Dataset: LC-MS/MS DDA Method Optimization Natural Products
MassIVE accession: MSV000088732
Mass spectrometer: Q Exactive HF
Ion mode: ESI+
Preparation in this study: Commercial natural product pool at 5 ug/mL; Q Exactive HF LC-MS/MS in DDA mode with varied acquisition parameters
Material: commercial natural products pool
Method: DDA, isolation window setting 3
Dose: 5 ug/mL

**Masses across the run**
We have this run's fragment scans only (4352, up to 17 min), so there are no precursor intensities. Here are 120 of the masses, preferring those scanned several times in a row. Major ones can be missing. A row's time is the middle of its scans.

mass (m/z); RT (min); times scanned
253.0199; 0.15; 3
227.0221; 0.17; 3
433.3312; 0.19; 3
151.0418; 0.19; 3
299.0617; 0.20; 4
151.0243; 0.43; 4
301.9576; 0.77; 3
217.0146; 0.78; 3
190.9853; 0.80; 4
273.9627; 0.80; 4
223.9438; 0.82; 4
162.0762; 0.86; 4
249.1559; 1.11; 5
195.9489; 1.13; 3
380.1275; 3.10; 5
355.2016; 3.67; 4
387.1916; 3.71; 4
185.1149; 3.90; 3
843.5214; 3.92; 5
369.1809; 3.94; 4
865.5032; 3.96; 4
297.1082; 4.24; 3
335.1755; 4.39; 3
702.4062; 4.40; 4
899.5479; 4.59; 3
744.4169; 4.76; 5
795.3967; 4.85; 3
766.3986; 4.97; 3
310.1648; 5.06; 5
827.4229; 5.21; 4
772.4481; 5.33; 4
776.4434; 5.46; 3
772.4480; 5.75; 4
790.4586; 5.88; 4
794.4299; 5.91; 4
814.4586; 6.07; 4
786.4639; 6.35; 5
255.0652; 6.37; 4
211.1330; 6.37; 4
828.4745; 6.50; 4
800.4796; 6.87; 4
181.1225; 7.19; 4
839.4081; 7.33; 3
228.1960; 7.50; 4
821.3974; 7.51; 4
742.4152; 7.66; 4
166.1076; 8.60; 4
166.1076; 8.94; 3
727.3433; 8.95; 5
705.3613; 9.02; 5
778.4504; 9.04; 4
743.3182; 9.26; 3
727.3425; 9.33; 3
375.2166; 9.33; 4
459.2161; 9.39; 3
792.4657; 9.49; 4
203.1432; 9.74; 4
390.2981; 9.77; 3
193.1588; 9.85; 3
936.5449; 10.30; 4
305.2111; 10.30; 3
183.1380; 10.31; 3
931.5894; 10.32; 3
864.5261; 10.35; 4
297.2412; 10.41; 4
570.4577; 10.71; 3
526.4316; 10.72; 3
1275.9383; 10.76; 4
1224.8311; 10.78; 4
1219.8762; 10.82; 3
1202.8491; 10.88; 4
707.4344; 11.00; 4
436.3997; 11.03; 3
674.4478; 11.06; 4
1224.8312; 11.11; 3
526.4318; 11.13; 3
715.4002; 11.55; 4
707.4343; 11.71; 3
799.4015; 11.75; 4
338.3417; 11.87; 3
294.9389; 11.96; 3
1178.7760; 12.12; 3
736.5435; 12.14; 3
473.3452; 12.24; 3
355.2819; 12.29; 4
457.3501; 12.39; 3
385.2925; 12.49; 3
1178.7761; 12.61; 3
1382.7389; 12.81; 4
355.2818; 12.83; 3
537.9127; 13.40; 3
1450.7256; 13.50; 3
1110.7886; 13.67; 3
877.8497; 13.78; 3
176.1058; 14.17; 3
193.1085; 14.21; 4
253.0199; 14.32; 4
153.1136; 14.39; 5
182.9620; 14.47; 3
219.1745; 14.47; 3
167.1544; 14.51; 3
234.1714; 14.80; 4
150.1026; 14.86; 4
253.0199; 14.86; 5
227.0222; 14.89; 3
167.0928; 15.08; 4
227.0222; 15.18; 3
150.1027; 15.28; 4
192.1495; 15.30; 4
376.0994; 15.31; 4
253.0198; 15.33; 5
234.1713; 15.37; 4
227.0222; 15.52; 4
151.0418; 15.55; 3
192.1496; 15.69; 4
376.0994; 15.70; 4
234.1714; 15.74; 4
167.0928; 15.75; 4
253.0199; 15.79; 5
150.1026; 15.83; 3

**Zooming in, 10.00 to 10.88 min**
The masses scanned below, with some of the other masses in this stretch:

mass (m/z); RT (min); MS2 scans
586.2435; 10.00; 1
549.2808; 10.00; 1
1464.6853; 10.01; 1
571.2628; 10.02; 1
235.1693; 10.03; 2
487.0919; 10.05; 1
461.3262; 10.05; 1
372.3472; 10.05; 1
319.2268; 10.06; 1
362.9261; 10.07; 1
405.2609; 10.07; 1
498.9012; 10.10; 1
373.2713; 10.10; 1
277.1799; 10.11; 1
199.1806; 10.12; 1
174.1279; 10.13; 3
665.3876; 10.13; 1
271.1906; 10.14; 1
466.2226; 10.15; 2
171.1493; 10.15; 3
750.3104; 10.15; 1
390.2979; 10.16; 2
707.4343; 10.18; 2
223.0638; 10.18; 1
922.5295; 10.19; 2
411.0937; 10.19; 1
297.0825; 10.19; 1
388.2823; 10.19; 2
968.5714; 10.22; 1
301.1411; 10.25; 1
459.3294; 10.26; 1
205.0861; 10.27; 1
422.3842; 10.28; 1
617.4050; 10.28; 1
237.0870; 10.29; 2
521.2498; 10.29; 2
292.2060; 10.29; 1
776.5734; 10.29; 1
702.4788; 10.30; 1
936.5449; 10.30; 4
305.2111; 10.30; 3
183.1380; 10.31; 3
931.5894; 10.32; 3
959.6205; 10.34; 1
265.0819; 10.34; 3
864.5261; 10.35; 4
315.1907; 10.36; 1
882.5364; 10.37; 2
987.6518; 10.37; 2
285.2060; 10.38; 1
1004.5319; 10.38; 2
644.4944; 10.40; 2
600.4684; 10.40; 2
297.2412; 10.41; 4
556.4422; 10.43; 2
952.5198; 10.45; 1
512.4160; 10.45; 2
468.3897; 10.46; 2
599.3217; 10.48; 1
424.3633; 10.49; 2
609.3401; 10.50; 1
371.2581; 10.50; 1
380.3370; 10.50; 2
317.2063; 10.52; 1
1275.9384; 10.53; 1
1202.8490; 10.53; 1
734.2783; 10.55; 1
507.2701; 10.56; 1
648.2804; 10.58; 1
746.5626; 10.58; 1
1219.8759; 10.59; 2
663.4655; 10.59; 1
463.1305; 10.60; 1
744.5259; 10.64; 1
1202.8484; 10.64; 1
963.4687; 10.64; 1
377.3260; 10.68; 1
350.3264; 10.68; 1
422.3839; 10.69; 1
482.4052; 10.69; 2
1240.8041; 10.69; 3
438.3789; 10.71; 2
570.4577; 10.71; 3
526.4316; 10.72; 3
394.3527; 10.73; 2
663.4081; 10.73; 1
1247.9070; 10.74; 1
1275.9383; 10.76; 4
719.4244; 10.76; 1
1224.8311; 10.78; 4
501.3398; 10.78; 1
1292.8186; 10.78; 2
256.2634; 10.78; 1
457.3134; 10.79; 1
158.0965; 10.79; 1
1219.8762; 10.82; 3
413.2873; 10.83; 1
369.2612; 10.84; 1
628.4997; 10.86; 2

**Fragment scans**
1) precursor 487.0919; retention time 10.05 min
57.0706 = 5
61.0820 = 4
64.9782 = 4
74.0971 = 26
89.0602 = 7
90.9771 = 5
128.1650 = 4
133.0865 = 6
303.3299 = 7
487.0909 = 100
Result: Small ions: 133.0865 C6H13O3+, 89.0602 C4H9O2+. Possible markers: 133.0865 (polyethylene glycol unit), 89.0602 (polyethylene glycol unit).

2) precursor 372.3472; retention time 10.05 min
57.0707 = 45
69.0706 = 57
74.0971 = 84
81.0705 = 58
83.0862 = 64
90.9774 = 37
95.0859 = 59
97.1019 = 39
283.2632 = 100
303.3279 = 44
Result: The ion is C22H46NO3+.
Peaks:
- 283.2632: C18H35O2+
- 97.1019: C7H13+
- 95.0859: C7H11+
- 83.0862: C6H11+
- 81.0705: C6H9+
- 69.0706: C5H9+
- 57.0707: C4H9+

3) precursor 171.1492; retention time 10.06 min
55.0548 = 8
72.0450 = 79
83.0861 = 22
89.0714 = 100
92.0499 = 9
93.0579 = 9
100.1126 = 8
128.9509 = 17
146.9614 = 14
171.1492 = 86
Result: C9H19N2O+; most likely C9H18N2O as [M+H]+. No structure assigned.
Peaks:
- 171.1492: C9H19N2O+ precursor
- 100.1126: C6H14N+
- 92.0499: C6H6N+
- 89.0714: C3H9N2O+
- 83.0861: C6H11+
- 72.0450: C3H6NO+
- 55.0548: C4H7+
Chance of each structure for C9H18N2O [M+H]+:
- 3-Cyclohexyl-1,1-dimethylurea, CN(C)C(=O)NC1CCCCC1, p=0.28
- other, p=0.72

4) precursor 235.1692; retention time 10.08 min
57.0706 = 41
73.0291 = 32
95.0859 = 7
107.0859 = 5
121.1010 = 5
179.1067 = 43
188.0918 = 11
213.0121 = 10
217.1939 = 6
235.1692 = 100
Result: C15H23O2+; most likely C15H22O2 as [M+H]+. No structure assigned.
Peaks:
- 235.1692: C15H23O2+ precursor
- 179.1067: C11H15O2+
- 121.1010: C9H13+
- 107.0859: C8H11+
- 95.0859: C7H11+
- 73.0291: C3H5O2+
- 57.0706: C4H9+
Chance of each structure for C15H22O2 [M+H]+:
- 3,5-Di-tert-butylsalicylaldehyde, CC(C)(C)c1cc(C=O)c(O)c(C(C)(C)C)c1, p=0.12
- 3,5-Ditert-butyl-4-hydroxybenzaldehyde, CC(C)(C)c1cc(C=O)cc(C(C)(C)C)c1O, p=0.12
- 3,5-Di-tert-butylbenzoic acid, CC(C)(C)c1cc(C(=O)O)cc(C(C)(C)C)c1, p=0.06
- other, p=0.70

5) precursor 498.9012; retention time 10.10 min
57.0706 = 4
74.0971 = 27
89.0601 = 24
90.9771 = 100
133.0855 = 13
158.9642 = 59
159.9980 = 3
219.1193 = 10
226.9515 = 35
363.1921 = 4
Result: Likely salt cluster ion.

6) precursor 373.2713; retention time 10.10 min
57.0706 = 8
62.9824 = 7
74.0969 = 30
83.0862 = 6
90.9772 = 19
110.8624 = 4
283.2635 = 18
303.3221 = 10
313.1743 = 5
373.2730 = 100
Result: Small ions: 74.0969 C4H12N+.

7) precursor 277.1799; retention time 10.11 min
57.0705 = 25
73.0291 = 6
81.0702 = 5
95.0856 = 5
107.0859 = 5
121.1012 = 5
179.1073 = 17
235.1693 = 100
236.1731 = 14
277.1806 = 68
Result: The ion is C17H25O3+.
Peaks:
- 277.1806: C17H25O3+ precursor
- 235.1693: C15H23O2+
- 179.1073: C11H15O2+
- 121.1012: C9H13+
- 107.0859: C8H11+
- 95.0856: C7H11+
- 81.0702: C6H9+
- 73.0291: C3H5O2+
- 57.0705: C4H9+

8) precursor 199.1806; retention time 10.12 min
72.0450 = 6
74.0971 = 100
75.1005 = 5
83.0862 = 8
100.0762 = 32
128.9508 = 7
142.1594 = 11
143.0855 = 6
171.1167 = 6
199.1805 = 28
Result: C11H23N2O+; most likely C11H22N2O as [M+H]+. No structure assigned. Class: Organic carbonic acids and derivatives.
Peaks:
- 199.1805: C11H23N2O+ precursor
- 142.1594: C9H20N+
- 100.0762: C5H10NO+
- 83.0862: C6H11+
- 74.0971: C4H12N+
- 72.0450: C3H6NO+
Chance of each structure for C11H22N2O [M+H]+:
- 3-cyclohexyl-1,1-diethylurea, CCN(CC)C(=O)NC1CCCCC1, p=0.45
- other, p=0.55

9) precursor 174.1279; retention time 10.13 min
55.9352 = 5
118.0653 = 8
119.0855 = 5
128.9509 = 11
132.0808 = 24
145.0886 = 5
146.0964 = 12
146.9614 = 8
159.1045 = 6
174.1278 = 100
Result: C12H16N+; most likely C12H15N as [M+H]+. No structure assigned.
Peaks:
- 174.1278: C12H16N+ precursor
- 159.1045: C11H13N+•
- 146.0964: C10H12N+
- 145.0886: C10H11N+•
- 132.0808: C9H10N+
- 119.0855: C9H11+
- 118.0653: C8H8N+

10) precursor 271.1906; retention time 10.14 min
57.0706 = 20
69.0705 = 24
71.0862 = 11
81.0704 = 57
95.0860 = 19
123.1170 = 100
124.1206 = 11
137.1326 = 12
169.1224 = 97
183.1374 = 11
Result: C15H27O4+; most likely C15H26O4 as [M+H]+. No structure assigned.
Peaks:
- 183.1374: C11H19O2+
- 169.1224: C10H17O2+
- 137.1326: C10H17+
- 123.1170: C9H15+
- 95.0860: C7H11+
- 81.0704: C6H9+
- 71.0862: C5H11+
- 69.0705: C5H9+
- 57.0706: C4H9+

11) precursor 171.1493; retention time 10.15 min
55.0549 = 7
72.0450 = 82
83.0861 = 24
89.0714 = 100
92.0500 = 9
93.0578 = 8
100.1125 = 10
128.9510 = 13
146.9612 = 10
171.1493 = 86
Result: C9H19N2O+; most likely C9H18N2O as [M+H]+. No structure assigned.
Peaks:
- 171.1493: C9H19N2O+ precursor
- 100.1125: C6H14N+
- 92.0500: C6H6N+
- 89.0714: C3H9N2O+
- 83.0861: C6H11+
- 72.0450: C3H6NO+
- 55.0549: C4H7+
Chance of each structure for C9H18N2O [M+H]+:
- 3-Cyclohexyl-1,1-dimethylurea, CN(C)C(=O)NC1CCCCC1, p=0.28
- other, p=0.72

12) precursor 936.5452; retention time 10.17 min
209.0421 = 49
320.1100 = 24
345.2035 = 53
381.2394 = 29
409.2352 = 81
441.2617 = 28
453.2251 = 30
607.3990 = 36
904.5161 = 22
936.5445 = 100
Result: The ion is C51H79NNaO13+.
Peaks:
- 936.5445: C51H79NNaO13+ precursor
- 453.2251: C25H34NaO6+
- 441.2617: C25H38NaO5+
- 409.2352: C24H34NaO4+
- 345.2035: C19H30NaO4+
- 320.1100: C14H19NNaO6+
- 209.0421: C8H10NaO5+

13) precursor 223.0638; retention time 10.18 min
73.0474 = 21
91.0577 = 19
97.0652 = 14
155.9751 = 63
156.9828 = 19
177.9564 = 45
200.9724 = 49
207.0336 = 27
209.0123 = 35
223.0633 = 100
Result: Small ions: 97.0652 C6H9O+.

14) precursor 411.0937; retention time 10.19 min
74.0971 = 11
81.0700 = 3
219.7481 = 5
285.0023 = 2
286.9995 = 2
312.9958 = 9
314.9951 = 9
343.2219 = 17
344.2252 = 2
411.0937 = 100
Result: Small ions: 81.0700 C6H9+.

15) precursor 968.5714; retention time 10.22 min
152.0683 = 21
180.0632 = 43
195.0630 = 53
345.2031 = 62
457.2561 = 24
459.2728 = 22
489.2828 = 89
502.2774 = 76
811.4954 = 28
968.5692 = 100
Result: Unknown.

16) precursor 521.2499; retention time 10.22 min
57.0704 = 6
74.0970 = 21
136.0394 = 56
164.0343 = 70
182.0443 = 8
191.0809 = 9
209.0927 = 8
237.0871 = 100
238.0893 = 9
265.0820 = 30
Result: Tentative: Antimycin A3 (C26H36N2O9, [M+H]+), CCCCC1C(=O)OC(C)C(NC(=O)c2cccc(NC=O)c2O)C(=O)OC(C)C1OC(=O)CC(C)C, or a close isomer.
Peaks:
- 265.0820: C12H13N2O5+
- 237.0871: C11H13N2O4+
- 209.0927: C10H13N2O3+
- 191.0809: C10H11N2O2+
- 164.0343: C8H6NO3+
- 136.0394: C7H6NO2+
- 57.0704: C4H9+

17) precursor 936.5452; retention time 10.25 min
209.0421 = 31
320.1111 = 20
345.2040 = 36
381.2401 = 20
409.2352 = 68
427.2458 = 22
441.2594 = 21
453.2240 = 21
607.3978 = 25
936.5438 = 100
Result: The ion is C51H79NNaO13+. Class: Peptidomimetics.
Peaks:
- 936.5438: C51H79NNaO13+ precursor
- 607.3978: C36H56NaO6+
- 441.2594: C34H33+
- 427.2458: C24H36NaO5+
- 409.2352: C24H34NaO4+
- 381.2401: C23H34NaO3+
- 345.2040: C19H30NaO4+
- 320.1111: C14H19NNaO6+
- 209.0421: C8H10NaO5+

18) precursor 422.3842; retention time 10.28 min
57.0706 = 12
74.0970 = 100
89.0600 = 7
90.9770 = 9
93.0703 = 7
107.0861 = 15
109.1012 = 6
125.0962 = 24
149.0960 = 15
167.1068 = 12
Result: Small ions: 149.0960 C10H13O+, 125.0962 C8H13O+, 109.1012 C8H13+, 107.0861 C8H11+, 93.0703 C7H9+, 89.0600 C4H9O2+.

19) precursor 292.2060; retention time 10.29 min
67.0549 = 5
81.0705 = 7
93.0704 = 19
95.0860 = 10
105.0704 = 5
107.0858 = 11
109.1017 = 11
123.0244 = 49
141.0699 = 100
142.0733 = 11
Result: The ion is C21H26N+. Class: Naphthalenes.
Peaks:
- 141.0699: C11H9+
- 109.1017: C8H13+
- 107.0858: C8H11+
- 105.0704: C8H9+
- 95.0860: C7H11+
- 93.0704: C7H9+
- 81.0705: C6H9+
- 67.0549: C5H7+

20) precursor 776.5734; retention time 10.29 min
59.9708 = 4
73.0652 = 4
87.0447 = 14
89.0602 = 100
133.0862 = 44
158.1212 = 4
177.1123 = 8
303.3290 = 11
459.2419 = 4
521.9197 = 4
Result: Best ion formula, uncertain: C38H82NO14+. Class: Organooxygen compounds.
Peaks:
- 177.1123: C8H17O4+
- 133.0862: C6H13O3+
- 89.0602: C4H9O2+
- 87.0447: C4H7O2+
Chance of each structure for C38H78O14 [M+NH4]+:
- CCCCCCCCCCCCOCCOCCOCCOCCOCCOCCOCCOCCOCCOCCOCCOCCOCCO, p=0.42
- other, p=0.58

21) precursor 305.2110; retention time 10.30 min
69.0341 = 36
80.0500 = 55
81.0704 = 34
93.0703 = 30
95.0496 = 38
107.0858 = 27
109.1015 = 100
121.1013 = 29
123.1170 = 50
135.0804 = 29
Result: Small ions: 135.0804 C9H11O+, 123.1170 C9H15+, 121.1013 C9H13+, 109.1015 C8H13+, 107.0858 C8H11+, 95.0496 C6H7O+, 93.0703 C7H9+, 81.0704 C6H9+, 80.0500 C5H6N+.

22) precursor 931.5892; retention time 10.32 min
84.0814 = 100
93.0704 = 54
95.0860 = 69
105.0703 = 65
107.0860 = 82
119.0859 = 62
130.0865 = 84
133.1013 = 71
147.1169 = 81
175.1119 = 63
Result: [M+NH4]+ of C51H79NO13, probably Rapamycin, COC1CC2CCC(C)C(O)(O2)C(=O)C(=O)N2CCCCC2C(=O)OC(C(C)CC2CCC(O)C(OC)C2)CC(=O)C(C)C=C(C)C(O)C(OC)C(=O)C(C)CC(C)C=CC=CC=C1C.
Peaks:
- 175.1119: C12H15O+
- 147.1169: C11H15+
- 133.1013: C10H13+
- 130.0865: C6H12NO2+
- 119.0859: C9H11+
- 107.0860: C8H11+
- 105.0703: C8H9+
- 95.0860: C7H11+
- 93.0704: C7H9+
- 84.0814: C5H10N+ tetrahydropyridinium (piperidine type)
Chance of each structure for C51H79NO13 [M+NH4]+:
- Rapamycin, COC1CC2CCC(C)C(O)(O2)C(=O)C(=O)N2CCCCC2C(=O)OC(C(C)CC2CCC(O)C(OC)C2)CC(=O)C(C)C=C(C)C(O)C(OC)C(=O)C(C)CC(C)C=CC=CC=C1C, p=0.78
- Seco Rapamycin, COC(CC1CCC(C)C(O)(C(=O)C(=O)N2CCCCC2C(=O)O)O1)C(C)=CC=CC=CC(C)CC(C)C(=O)C(OC)C(O)C(C)=CC(C)C(=O)C=CC(C)CC1CCC(O)C(OC)C1, p=0.04
- other, p=0.18

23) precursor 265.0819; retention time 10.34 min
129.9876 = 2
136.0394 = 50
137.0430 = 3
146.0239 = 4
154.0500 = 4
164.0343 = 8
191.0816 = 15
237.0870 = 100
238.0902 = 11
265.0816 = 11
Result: The ion is C12H13N2O5+. May be an in-source fragment.
Peaks:
- 265.0816: C12H13N2O5+ precursor
- 237.0870: C11H13N2O4+
- 191.0816: C10H11N2O2+
- 164.0343: C8H6NO3+
- 154.0500: C7H8NO3+
- 136.0394: C7H6NO2+

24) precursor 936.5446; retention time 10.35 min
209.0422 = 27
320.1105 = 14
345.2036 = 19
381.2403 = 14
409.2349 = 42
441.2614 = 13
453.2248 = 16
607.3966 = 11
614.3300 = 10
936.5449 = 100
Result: Comes out with scan 22, and the two masses fit one molecule, C51H79NO13, as [M+NH4]+ there and [M+Na]+ here. That would make the ion C51H79NNaO13+.
Peaks:
- 936.5449: C51H79NNaO13+ precursor
- 614.3300: C32H49NNaO9+
- 607.3966: C36H56NaO6+
- 453.2248: C25H34NaO6+
- 441.2614: C25H38NaO5+
- 409.2349: C24H34NaO4+
- 381.2403: C23H34NaO3+
- 345.2036: C19H30NaO4+
- 320.1105: C14H19NNaO6+
- 209.0422: C8H10NaO5+

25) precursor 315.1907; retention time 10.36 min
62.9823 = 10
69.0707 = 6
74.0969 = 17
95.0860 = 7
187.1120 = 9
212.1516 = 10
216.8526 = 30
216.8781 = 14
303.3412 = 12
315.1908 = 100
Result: Small ions: 95.0860 C7H11+, 74.0969 C4H12N+.

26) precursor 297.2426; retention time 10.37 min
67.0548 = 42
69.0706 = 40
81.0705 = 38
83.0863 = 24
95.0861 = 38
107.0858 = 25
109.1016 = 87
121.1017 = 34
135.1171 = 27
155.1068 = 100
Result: The ion is C18H33O3+.
Peaks:
- 155.1068: C9H15O2+
- 135.1171: C10H15+
- 121.1017: C9H13+
- 109.1016: C8H13+
- 107.0858: C8H11+
- 95.0861: C7H11+
- 83.0863: C6H11+
- 81.0705: C6H9+
- 69.0706: C5H9+
- 67.0548: C5H7+

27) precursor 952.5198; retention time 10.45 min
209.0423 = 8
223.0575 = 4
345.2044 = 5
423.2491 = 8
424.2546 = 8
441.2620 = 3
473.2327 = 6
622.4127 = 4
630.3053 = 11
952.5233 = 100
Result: Best ion formula, uncertain: C51H79KNO13+. A better scan would help confirm this.
Peaks:
- 952.5233: C51H79KNO13+ precursor
- 630.3053: C32H49KNO9+
- 622.4127: C38H56NO6+
- 473.2327: C30H33O5+
- 441.2620: C22H42KO6+
- 424.2546: C19H38NO9+
- 345.2044: C16H34KO5+

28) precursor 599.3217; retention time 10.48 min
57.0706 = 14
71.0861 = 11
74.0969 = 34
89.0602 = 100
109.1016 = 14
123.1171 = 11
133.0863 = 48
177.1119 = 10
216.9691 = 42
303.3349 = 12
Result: The ion is C34H47O9+. A better scan would help confirm this.
Peaks:
- 123.1171: C9H15+
- 109.1016: C8H13+
- 71.0861: C5H11+
- 57.0706: C4H9+

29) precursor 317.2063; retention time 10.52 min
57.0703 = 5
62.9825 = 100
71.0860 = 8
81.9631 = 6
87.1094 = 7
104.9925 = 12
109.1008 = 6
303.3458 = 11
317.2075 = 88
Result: Small ions: 71.0860 C5H11+, 57.0703 C4H9+.

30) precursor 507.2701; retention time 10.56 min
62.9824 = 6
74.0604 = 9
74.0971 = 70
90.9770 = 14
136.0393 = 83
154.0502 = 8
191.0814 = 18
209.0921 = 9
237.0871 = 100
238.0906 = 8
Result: [M+H]+ of C26H38N2O8; a weak lead is Deformylated antimycin A2a, CCCCCCC1C(=O)OC(C)C(NC(=O)c2cccc(N)c2O)C(=O)OC(C)C1OC(=O)C(C)C or something close to it. Class: Carboxylic acids and derivatives.
Peaks:
- 237.0871: C11H13N2O4+
- 209.0921: C10H13N2O3+
- 191.0814: C10H11N2O2+
- 154.0502: C7H8NO3+
- 136.0393: C7H6NO2+
- 74.0971: C4H12N+
- 74.0604: C3H8NO+
Chance of each structure for C26H38N2O8 [M+H]+:
- Deformylated antimycin A2a, CCCCCCC1C(=O)OC(C)C(NC(=O)c2cccc(N)c2O)C(=O)OC(C)C1OC(=O)C(C)C, p=0.29
- CCCCCCC1C(=O)OC(C)C(NC(=O)c2cccc(N)c2O)C(=O)OC(C)C1OC(=O)CCC, p=0.10
- CCCCCCC1C(=O)OC(C)C(NC(=O)c2cccc(N)c2O)C(=O)OCC1OC(=O)C(C)CC, p=0.04
- other, p=0.57

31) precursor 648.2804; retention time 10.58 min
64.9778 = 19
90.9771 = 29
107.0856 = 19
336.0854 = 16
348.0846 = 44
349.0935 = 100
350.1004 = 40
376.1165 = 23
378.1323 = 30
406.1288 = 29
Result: Best ion formula, uncertain: C36H42NO10+.
Peaks:
- 406.1288: C23H20NO6+
- 378.1323: C19H22O8+•
- 376.1165: C19H20O8+•
- 350.1004: C17H18O8+•
- 348.0846: C17H16O8+•
- 336.0854: C16H16O8+•
- 107.0856: C8H11+

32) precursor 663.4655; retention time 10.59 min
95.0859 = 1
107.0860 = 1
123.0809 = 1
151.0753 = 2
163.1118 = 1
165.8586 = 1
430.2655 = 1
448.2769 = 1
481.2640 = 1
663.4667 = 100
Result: C33H68NaO11+; most likely C33H68O11 as [M+Na]+. No structure assigned. Class: Organooxygen compounds. Another ion of the same compound would help confirm this.
Peaks:
- 663.4667: C33H68NaO11+ precursor
- 481.2640: C20H42NaO11+
- 163.1118: C11H15O+
- 151.0753: C9H11O2+
- 123.0809: C8H11O+
- 107.0860: C8H11+
- 95.0859: C7H11+

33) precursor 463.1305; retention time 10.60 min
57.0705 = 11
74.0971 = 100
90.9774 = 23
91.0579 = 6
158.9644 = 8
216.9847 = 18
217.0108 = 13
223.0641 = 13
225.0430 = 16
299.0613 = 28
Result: Likely siloxane background ion.

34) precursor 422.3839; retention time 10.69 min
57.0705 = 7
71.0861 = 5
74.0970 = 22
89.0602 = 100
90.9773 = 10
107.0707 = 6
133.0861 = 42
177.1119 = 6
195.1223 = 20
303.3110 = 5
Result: Best ion formula, uncertain: C23H52NO5+. Class: Organooxygen compounds.
Peaks:
- 195.1223: C8H19O5+
- 107.0707: C4H11O3+
- 71.0861: C5H11+
- 57.0705: C4H9+

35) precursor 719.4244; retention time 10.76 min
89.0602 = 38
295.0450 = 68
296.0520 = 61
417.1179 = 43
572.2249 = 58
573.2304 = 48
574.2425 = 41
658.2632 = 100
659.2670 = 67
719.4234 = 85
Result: Best ion formula, uncertain: C40H60N2NaO8+. Another ion of the same compound would help confirm this.

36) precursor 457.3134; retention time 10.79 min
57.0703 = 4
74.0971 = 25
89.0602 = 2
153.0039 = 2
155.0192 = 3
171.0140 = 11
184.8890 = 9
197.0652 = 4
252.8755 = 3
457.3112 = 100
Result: Small ions: 89.0602 C4H9O2+, 57.0703 C4H9+.

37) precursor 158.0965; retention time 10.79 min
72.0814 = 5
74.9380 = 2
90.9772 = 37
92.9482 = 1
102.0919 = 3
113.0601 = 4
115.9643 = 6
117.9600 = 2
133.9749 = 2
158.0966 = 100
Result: The ion is C11H12N+. May be an in-source fragment.

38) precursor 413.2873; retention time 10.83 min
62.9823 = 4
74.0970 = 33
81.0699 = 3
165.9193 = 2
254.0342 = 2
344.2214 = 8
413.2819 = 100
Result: Small ions: 81.0699 C6H9+, 74.0970 C4H12N+.

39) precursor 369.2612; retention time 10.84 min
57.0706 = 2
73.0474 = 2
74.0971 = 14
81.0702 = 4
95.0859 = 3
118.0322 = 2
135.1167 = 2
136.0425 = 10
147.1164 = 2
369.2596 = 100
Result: Small ions: 135.1167 C10H15+, 95.0859 C7H11+, 81.0702 C6H9+.

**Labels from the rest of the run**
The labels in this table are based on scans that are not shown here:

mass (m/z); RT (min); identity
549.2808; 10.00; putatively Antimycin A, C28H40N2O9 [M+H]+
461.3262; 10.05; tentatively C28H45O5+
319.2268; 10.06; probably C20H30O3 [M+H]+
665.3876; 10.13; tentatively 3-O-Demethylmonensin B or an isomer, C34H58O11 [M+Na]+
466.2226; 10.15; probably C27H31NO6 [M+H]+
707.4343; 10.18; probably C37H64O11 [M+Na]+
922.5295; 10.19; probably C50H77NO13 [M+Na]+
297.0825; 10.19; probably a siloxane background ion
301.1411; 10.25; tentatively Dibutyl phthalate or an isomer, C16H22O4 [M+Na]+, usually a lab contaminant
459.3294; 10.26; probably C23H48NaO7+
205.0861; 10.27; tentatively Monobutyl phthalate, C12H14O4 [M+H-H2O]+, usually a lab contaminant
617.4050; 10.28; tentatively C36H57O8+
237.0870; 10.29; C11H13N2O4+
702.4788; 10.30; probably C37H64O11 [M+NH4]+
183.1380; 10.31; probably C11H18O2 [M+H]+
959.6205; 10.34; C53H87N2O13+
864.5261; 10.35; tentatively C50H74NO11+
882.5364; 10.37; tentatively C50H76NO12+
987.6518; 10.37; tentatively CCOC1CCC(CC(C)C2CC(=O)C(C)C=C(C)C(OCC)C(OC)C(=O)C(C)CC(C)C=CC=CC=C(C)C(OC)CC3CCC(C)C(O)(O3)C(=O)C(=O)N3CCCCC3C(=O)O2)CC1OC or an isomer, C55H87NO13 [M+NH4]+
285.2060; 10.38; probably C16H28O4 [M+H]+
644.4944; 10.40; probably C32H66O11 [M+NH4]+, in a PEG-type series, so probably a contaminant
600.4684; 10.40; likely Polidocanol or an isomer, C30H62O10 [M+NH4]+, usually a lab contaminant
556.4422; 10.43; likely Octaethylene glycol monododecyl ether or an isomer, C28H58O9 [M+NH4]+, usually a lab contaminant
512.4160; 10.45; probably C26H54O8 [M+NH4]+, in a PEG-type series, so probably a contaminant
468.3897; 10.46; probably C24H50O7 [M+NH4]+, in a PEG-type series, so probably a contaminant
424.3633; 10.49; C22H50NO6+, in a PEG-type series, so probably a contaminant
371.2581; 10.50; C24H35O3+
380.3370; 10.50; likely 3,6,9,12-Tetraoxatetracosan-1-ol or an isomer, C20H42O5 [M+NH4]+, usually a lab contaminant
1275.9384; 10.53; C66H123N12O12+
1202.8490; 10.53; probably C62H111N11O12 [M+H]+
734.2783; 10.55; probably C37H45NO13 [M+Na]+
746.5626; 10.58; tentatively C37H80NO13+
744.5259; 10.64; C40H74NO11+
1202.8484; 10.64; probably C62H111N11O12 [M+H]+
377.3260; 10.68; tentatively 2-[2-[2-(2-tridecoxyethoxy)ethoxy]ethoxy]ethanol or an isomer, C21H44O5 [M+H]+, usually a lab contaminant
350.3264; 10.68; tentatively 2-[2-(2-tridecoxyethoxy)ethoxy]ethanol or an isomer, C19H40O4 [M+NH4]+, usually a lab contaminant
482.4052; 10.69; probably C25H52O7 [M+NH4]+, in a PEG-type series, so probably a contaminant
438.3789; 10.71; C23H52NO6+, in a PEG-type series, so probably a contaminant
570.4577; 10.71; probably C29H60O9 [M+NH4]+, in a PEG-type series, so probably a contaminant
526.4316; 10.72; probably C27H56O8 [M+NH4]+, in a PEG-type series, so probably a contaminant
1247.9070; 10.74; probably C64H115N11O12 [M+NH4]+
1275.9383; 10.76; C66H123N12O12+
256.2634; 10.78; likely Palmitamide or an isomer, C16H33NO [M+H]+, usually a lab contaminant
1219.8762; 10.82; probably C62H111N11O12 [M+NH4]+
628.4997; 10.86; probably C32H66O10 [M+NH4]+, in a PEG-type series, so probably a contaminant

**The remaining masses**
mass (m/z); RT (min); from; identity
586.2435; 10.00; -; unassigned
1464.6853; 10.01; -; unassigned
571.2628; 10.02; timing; probably [M+Na]+ of the molecule that gives 549.2808 (putatively Antimycin A)
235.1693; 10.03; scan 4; probably C15H22O2 [M+H]+
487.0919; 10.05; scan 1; unassigned
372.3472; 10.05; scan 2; C22H46NO3+
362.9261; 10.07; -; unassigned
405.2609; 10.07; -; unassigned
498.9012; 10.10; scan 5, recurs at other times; probably a salt cluster ion (perhaps background, or a peak's tail)
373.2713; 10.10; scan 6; unassigned
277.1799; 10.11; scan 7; C17H25O3+
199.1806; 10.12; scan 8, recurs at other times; probably C11H22N2O [M+H]+ (perhaps background, or a peak's tail)
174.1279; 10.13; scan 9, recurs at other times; probably C12H15N [M+H]+ (perhaps background, or a peak's tail)
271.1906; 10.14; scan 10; probably C15H26O4 [M+H]+
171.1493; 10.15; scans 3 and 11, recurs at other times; probably C9H18N2O [M+H]+ (perhaps background, or a peak's tail)
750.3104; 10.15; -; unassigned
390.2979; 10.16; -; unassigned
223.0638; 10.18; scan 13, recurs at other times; unassigned (perhaps background, or a peak's tail)
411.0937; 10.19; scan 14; unassigned
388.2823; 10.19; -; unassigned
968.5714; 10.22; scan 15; unassigned
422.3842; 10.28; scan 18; unassigned
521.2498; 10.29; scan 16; tentatively Antimycin A3 or an isomer, C26H36N2O9 [M+H]+
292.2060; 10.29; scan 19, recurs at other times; C21H26N+ (perhaps background, or a peak's tail)
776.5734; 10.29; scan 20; tentatively C38H82NO14+
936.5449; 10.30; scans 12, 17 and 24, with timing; probably [M+Na]+ of the molecule that gives 931.5894 (likely Rapamycin)
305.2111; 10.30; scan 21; unassigned
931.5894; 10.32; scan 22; likely Rapamycin, C51H79NO13 [M+NH4]+
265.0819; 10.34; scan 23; C12H13N2O5+
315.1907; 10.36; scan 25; unassigned
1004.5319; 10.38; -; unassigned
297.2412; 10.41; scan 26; C18H33O3+
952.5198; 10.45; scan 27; tentatively C51H79KNO13+
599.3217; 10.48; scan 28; probably C34H47O9+
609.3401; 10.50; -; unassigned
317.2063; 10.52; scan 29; unassigned
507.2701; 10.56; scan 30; tentatively Deformylated antimycin A2a or an isomer, C26H38N2O8 [M+H]+
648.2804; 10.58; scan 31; tentatively C36H42NO10+
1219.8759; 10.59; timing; probably [M+NH4]+ of the molecule that gives 1202.8484 (C62H111N11O12)
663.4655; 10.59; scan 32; probably C33H68O11 [M+Na]+
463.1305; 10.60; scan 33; probably a siloxane background ion
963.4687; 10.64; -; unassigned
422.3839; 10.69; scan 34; tentatively C23H52NO5+
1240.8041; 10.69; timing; probably [M+K]+ of the molecule that gives 1202.8484 (C62H111N11O12)
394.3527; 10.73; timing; probably [M+NH4]+ of the molecule that gives 377.3260 (C21H44O5), usually a lab contaminant
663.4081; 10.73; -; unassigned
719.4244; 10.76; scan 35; tentatively C40H60N2NaO8+
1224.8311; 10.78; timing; probably [M+Na]+ of the molecule that gives 1219.8762 (C62H111N11O12)
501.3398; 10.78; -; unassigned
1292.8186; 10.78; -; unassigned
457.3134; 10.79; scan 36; unassigned
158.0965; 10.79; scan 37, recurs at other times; probably C11H12N+ (perhaps background, or a peak's tail)
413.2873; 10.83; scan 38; unassigned
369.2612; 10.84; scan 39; unassigned

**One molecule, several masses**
- At 10.00 min, 2 masses probably come from one molecule, putatively Antimycin A (C28H40N2O9): 549.2808 [M+H]+ and 571.2628 [M+Na]+.
- At 10.32 min, 2 masses probably come from one molecule, likely Rapamycin (C51H79NO13): 931.5894 [M+NH4]+ and 936.5449 [M+Na]+.
- At 10.64 min, 3 masses probably come from one molecule, C62H111N11O12: 1202.8484 [M+H]+, 1219.8759 [M+NH4]+ and 1240.8041 [M+K]+.
- At 10.68 min, 2 masses probably come from one molecule, tentatively 2-[2-[2-(2-tridecoxyethoxy)ethoxy]ethoxy]ethanol or an isomer (C21H44O5), usually a lab contaminant: 377.3260 [M+H]+ and 394.3527 [M+NH4]+.
- At 10.82 min, 2 masses probably come from one molecule, C62H111N11O12: 1219.8762 [M+NH4]+ and 1224.8311 [M+Na]+.